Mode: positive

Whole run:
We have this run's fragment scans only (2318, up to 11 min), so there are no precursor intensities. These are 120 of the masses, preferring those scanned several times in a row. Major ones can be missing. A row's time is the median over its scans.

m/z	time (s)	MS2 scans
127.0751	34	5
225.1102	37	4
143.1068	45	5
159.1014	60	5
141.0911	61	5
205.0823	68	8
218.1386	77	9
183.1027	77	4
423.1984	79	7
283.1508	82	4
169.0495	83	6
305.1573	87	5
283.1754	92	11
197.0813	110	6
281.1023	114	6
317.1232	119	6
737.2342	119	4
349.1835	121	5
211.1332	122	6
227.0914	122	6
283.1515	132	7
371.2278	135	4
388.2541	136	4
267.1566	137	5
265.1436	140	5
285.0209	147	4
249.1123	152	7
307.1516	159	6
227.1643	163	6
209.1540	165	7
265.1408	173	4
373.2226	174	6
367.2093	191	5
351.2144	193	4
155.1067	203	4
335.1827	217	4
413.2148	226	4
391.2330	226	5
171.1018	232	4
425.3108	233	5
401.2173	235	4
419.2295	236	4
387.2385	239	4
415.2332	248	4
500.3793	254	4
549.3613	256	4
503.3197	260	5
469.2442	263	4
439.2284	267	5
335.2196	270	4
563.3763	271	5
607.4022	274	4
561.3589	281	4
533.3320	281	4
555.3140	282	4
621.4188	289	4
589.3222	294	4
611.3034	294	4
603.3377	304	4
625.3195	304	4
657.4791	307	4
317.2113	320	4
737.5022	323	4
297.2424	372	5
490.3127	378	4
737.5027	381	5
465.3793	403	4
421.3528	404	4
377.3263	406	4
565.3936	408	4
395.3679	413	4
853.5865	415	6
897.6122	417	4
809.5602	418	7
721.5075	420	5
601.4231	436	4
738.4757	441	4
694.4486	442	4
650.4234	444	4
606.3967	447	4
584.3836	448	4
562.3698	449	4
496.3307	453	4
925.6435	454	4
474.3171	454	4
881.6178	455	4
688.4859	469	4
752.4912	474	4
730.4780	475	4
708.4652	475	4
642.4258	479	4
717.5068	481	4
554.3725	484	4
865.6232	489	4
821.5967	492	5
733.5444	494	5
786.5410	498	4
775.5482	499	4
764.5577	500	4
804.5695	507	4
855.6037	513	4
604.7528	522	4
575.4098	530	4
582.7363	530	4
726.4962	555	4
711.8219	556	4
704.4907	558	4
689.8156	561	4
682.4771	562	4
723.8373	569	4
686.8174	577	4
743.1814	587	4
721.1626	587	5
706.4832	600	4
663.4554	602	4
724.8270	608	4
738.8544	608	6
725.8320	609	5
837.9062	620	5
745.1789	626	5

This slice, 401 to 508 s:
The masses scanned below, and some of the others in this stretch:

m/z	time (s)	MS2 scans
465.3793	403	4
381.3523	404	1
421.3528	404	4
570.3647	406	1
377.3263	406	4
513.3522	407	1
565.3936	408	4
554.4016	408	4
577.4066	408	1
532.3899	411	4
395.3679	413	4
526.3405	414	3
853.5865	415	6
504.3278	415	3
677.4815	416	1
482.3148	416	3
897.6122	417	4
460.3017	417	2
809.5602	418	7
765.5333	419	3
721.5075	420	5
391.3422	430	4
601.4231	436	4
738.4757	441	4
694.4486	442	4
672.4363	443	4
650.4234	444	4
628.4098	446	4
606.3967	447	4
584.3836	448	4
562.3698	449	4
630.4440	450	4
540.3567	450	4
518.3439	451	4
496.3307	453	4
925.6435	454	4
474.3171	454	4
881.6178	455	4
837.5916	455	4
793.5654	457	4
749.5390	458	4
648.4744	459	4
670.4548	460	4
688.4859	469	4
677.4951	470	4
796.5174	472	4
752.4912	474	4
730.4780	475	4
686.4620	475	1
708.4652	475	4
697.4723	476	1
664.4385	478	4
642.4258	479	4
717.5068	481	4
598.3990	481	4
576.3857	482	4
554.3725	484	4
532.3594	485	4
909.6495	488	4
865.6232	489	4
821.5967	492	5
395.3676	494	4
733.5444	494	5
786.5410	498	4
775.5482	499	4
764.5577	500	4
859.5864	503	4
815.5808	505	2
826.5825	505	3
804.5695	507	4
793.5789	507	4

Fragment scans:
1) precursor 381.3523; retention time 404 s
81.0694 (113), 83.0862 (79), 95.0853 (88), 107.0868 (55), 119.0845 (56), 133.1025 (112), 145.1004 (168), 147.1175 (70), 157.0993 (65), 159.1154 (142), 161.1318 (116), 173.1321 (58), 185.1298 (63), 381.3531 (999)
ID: Composition C28H45+; not identified further. This scan alone may not settle the call.

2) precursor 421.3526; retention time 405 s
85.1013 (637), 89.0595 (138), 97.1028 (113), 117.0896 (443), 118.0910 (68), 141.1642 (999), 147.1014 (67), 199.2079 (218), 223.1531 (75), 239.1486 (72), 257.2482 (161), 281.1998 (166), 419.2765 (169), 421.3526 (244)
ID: Ion C23H49O6+, likely [M+H]+ of C23H48O6; structure open. This scan alone may not settle the call. Confidence 0.71.
Annotated peaks: 421.3526 C23H49O6+ precursor; 257.2482 C16H33O2+; 239.1486 C10H23O6+; 223.1531 C10H23O5+; 147.1014 C7H15O3+; 141.1642 C10H21+; 85.1013 C6H13+

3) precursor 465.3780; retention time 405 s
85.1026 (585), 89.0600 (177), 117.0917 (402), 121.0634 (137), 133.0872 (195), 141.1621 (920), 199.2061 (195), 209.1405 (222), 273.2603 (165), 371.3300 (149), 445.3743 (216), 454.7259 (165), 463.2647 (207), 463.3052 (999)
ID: Ion formula probably C25H53O7+. This scan alone may not settle the call. Much of the strong signal is not assigned to this ion.

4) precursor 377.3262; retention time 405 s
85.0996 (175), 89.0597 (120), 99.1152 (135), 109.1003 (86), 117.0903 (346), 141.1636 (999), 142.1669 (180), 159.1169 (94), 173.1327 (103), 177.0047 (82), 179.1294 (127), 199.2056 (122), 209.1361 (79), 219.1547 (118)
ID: Ion formula probably C21H45O5+. Confidence 0.58.
Possible structures for C21H44O5 [M+H]+ (probability): CCCC(C)C(C)(C)CCCOCC(COCC(COC)OCC)OC: 13%; 2,4,6,14-tetramethylheptadecane-3,5,9,11,15-pentol, CCC(O)C(C)CCC(O)CC(O)CCC(C)C(O)C(C)C(O)C(C)C: 4%; 4-[1,1-bis(2-methoxyethoxy)propyl]dodecan-1-ol, CCCCCCCCC(CCCO)C(CC)(OCCOC)OCCOC: 3%; something else: 80%
Annotated peaks: 199.2056 C13H27O+; 173.1327 C13H17+; 159.1169 C12H15+; 141.1636 C10H21+; 117.0903 C6H13O2+; 109.1003 C8H13+

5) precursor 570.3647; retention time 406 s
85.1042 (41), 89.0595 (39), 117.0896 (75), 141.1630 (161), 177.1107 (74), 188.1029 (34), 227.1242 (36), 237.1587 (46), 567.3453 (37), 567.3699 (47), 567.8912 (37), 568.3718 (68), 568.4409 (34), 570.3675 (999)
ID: By mass alone: 141.1630 C10H21+, 89.0595 C4H9O2+. Formula: undetermined. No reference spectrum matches.

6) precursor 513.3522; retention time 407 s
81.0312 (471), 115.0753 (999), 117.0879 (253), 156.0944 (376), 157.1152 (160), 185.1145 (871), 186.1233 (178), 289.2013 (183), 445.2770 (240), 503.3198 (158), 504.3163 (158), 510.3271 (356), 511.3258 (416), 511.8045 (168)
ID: By mass alone: 115.0753 C6H11O2+. Formula: undetermined. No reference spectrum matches.

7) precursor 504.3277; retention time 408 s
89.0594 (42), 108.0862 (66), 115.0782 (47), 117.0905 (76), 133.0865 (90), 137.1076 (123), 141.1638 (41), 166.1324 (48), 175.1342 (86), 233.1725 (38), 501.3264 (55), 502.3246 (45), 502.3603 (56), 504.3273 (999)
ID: By mass alone: 141.1638 C10H21+, 137.1076 C8H13N2+, 89.0594 C4H9O2+. Formula: undetermined. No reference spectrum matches.

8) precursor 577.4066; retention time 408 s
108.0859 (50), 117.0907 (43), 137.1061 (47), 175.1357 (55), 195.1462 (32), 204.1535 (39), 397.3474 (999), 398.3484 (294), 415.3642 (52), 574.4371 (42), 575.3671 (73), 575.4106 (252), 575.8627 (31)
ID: Ion formula probably C34H57O7+. This scan alone may not settle the call. Confidence 0.81.
Possible structures for C34H56O7 [M+H]+ (probability): CC1CCC2(CC3CC4C5CCC6CC(OC7OC(CO)C(O)C(O)C7O)CCC6(C)C5CCC4(C)C3C2C)OC1: 10%; CC(C)C(C)CCC(C)C1CCC2C3CC=C4CC(OC5OC(CO)C(O)C(O)C5O)CCC4(C)C3C(=O)CC12C: 9%; something else: 81%
Annotated peaks: 397.3474 C28H45O+; 117.0907 C6H13O2+

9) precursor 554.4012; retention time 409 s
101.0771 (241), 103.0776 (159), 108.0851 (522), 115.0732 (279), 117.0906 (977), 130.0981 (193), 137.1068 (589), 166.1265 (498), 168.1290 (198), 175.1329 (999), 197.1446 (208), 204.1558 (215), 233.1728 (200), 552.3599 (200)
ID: By mass alone: 137.1068 C8H13N2+. Formula: undetermined. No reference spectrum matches.

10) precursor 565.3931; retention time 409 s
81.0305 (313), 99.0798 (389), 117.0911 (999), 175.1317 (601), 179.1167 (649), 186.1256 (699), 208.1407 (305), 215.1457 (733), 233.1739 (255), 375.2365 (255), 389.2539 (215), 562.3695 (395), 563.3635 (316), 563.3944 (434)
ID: By mass alone: 117.0911 C6H13O2+. Formula: undetermined. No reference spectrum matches.

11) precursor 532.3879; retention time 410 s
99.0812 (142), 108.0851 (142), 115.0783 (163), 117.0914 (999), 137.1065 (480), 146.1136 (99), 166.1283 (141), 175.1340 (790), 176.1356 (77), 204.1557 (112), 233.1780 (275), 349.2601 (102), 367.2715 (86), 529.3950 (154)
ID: By mass alone: 137.1065 C8H13N2+, 117.0914 C6H13O2+. Formula: undetermined. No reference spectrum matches.

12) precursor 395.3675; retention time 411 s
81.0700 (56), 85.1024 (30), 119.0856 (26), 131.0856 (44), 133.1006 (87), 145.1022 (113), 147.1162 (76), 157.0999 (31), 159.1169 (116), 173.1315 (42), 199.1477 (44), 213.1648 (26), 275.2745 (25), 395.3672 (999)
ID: Ion formula probably C29H47+. Confidence 0.88.
Possible structures (probability): Ikshusterol, CCC(CCC(C)C1CCC2C3C(O)C=C4CC(O)CCC4(C)C3CCC12C)C(C)C as [M+H-2H2O]+: 19%; Stigmast-4-ene-3,6-diol, CCC(CCC(C)C1CCC2C3CC(O)C4=CC(O)CCC4(C)C3CCC12C)C(C)C as [M+H-2H2O]+: 4%; CCC(CCC(C)C1CCC2C3C=CC4=CC=CCC4(C)C3CCC12C)C(C)C as [M+H]+: 4%; something else: 73%
Annotated peaks: 395.3672 C29H47+ precursor; 199.1477 C15H19+; 173.1315 C13H17+; 159.1169 C12H15+; 147.1162 C11H15+; 133.1006 C10H13+; 131.0856 C10H11+; 119.0856 C9H11+; 81.0700 C6H9+

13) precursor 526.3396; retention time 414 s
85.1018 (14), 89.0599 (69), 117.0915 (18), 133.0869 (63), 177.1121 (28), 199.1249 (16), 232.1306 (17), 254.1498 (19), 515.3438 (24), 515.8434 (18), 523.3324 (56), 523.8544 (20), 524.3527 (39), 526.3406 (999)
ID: By mass alone: 117.0915 C6H13O2+, 89.0599 C4H9O2+. Formula: undetermined. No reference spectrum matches.

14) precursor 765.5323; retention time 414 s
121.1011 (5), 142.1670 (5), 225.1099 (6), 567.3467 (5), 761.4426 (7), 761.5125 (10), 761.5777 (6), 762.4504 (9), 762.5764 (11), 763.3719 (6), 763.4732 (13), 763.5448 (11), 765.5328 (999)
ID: Ion formula probably C38H78NaO13+. Another ion of the same compound would help confirm this.

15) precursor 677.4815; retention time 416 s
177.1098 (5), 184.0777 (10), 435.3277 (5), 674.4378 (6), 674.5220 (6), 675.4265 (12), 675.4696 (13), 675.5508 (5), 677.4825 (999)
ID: Ion formula probably C34H70NaO11+. Another ion of the same compound would help confirm this.

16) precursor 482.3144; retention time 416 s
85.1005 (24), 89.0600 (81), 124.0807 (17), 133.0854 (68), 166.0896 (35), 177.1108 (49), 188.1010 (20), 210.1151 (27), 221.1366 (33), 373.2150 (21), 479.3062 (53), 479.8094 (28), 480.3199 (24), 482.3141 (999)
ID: By mass alone: 89.0600 C4H9O2+, 85.1005 C6H13+. Formula: undetermined. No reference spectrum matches.

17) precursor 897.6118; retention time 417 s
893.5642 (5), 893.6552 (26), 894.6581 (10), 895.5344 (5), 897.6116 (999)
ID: Ion formula probably C44H90NaO16+. Another ion of the same compound would help confirm this.

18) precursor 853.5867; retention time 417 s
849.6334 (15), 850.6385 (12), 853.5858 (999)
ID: Ion formula probably C42H86NaO15+. Another ion of the same compound would help confirm this.

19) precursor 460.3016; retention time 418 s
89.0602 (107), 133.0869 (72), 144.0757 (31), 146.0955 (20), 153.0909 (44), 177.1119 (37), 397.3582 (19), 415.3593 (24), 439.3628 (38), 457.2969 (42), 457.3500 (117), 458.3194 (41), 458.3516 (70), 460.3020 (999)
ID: By mass alone: 146.0955 C10H12N+, 144.0757 C5H10N3O2+, 89.0602 C4H9O2+. Formula: undetermined. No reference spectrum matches.

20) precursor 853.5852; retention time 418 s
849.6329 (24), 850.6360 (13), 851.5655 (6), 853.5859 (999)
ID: Ion formula probably C42H86NaO15+. Another ion of the same compound would help confirm this.

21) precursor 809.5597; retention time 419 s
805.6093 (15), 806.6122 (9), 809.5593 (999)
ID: Ion formula probably C40H82NaO14+. Another ion of the same compound would help confirm this.

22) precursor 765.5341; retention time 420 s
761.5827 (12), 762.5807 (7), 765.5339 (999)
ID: Ion formula probably C38H78NaO13+. Another ion of the same compound would help confirm this.

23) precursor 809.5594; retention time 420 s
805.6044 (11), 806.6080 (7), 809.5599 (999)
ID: Ion formula probably C40H82NaO14+. Another ion of the same compound would help confirm this.

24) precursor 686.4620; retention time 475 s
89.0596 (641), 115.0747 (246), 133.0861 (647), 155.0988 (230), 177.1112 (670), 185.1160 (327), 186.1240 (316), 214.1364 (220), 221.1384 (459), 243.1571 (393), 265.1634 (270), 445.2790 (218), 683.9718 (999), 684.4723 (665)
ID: By mass alone: 133.0861 C6H13O3+, 89.0596 C4H9O2+. Formula: undetermined. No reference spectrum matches.

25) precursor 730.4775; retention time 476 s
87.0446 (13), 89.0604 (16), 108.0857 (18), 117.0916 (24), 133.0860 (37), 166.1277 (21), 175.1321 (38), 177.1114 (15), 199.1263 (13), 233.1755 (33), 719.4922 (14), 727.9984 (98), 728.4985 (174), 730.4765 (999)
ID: By mass alone: 133.0860 C6H13O3+, 87.0446 C4H7O2+. Formula: undetermined. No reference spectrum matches.

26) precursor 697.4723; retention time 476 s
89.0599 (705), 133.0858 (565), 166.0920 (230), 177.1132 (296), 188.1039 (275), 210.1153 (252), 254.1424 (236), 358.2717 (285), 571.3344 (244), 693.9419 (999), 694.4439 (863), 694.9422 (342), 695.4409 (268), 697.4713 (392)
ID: By mass alone: 133.0858 C6H13O3+, 89.0599 C4H9O2+. Formula: undetermined. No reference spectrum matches.

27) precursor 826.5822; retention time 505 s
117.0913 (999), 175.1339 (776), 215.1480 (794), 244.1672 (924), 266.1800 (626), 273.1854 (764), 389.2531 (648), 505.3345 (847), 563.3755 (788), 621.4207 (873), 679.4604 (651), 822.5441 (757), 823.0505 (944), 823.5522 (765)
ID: By mass alone: 117.0913 C6H13O2+. Formula: undetermined. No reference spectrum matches.

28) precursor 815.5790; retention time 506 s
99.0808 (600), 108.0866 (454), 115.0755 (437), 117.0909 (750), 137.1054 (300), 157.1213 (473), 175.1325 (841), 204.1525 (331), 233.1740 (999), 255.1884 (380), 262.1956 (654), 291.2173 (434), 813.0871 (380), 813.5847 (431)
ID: By mass alone: 117.0909 C6H13O2+, 115.0755 C6H11O2+, 99.0808 C6H11O+. Formula: undetermined. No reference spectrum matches.

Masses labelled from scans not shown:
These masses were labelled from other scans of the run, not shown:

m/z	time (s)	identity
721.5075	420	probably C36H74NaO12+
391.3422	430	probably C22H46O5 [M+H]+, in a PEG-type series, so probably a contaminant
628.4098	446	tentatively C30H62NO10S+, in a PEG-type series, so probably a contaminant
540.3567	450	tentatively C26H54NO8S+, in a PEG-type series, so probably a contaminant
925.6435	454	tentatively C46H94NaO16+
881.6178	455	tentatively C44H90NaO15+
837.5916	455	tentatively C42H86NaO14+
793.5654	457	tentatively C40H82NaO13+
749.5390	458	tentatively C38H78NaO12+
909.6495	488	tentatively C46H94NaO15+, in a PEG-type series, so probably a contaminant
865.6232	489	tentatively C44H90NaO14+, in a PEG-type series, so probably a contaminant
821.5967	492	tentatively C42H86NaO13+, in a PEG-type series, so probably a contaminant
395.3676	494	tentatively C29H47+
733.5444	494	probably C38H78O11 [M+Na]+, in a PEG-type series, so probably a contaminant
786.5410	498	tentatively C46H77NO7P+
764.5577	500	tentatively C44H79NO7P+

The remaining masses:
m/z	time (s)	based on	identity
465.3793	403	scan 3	tentatively C25H53O7+ (the spectrum may be mixed), in a PEG-type series, so probably a contaminant
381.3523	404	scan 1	probably C28H45+
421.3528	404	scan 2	probably C23H48O6 [M+H]+, in a PEG-type series, so probably a contaminant
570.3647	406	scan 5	no label
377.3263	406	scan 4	tentatively C21H45O5+, in a PEG-type series, so probably a contaminant
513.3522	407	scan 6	no label
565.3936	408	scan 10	no label
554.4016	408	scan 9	no label
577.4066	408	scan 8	tentatively C34H57O7+
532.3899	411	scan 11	no label
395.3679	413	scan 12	tentatively C29H47+
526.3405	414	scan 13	no label
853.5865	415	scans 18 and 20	tentatively C42H86NaO15+
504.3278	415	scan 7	no label
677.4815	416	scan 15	tentatively C34H70NaO11+
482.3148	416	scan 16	no label
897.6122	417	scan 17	tentatively C44H90NaO16+
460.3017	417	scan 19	no label
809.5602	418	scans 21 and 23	tentatively C40H82NaO14+
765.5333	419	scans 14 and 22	tentatively C38H78NaO13+
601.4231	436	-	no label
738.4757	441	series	likely an ethoxylated polymer, one of a series with steps of C2H4O
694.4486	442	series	likely an ethoxylated polymer, one of a series with steps of C2H4O
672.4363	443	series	likely an ethoxylated polymer, one of a series with steps of C2H4O
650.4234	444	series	likely an ethoxylated polymer, one of a series with steps of C2H4O
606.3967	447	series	likely an ethoxylated polymer, one of a series with steps of C2H4O
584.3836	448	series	likely an ethoxylated polymer, one of a series with steps of C2H4O
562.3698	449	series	likely an ethoxylated polymer, one of a series with steps of C2H4O
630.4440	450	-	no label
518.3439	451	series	likely an ethoxylated polymer, one of a series with steps of C2H4O
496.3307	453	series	likely an ethoxylated polymer, one of a series with steps of C2H4O
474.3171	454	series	likely an ethoxylated polymer, one of a series with steps of C2H4O
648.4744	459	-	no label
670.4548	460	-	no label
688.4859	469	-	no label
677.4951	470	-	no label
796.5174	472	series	likely an ethoxylated polymer, one of a series with steps of C2H4O
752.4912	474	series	likely an ethoxylated polymer, one of a series with steps of C2H4O
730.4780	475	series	likely an ethoxylated polymer, one of a series with steps of C2H4O
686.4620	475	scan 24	no label
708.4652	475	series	likely an ethoxylated polymer, one of a series with steps of C2H4O
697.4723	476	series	likely an ethoxylated polymer, one of a series with steps of C2H4O
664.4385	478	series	likely an ethoxylated polymer, one of a series with steps of C2H4O
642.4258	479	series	likely an ethoxylated polymer, one of a series with steps of C2H4O
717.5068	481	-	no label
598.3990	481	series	likely an ethoxylated polymer, one of a series with steps of C2H4O
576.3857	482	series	likely an ethoxylated polymer, one of a series with steps of C2H4O
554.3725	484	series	likely an ethoxylated polymer, one of a series with steps of C2H4O
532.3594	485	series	likely an ethoxylated polymer, one of a series with steps of C2H4O
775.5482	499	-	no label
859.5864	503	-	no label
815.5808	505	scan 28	no label
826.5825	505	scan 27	no label
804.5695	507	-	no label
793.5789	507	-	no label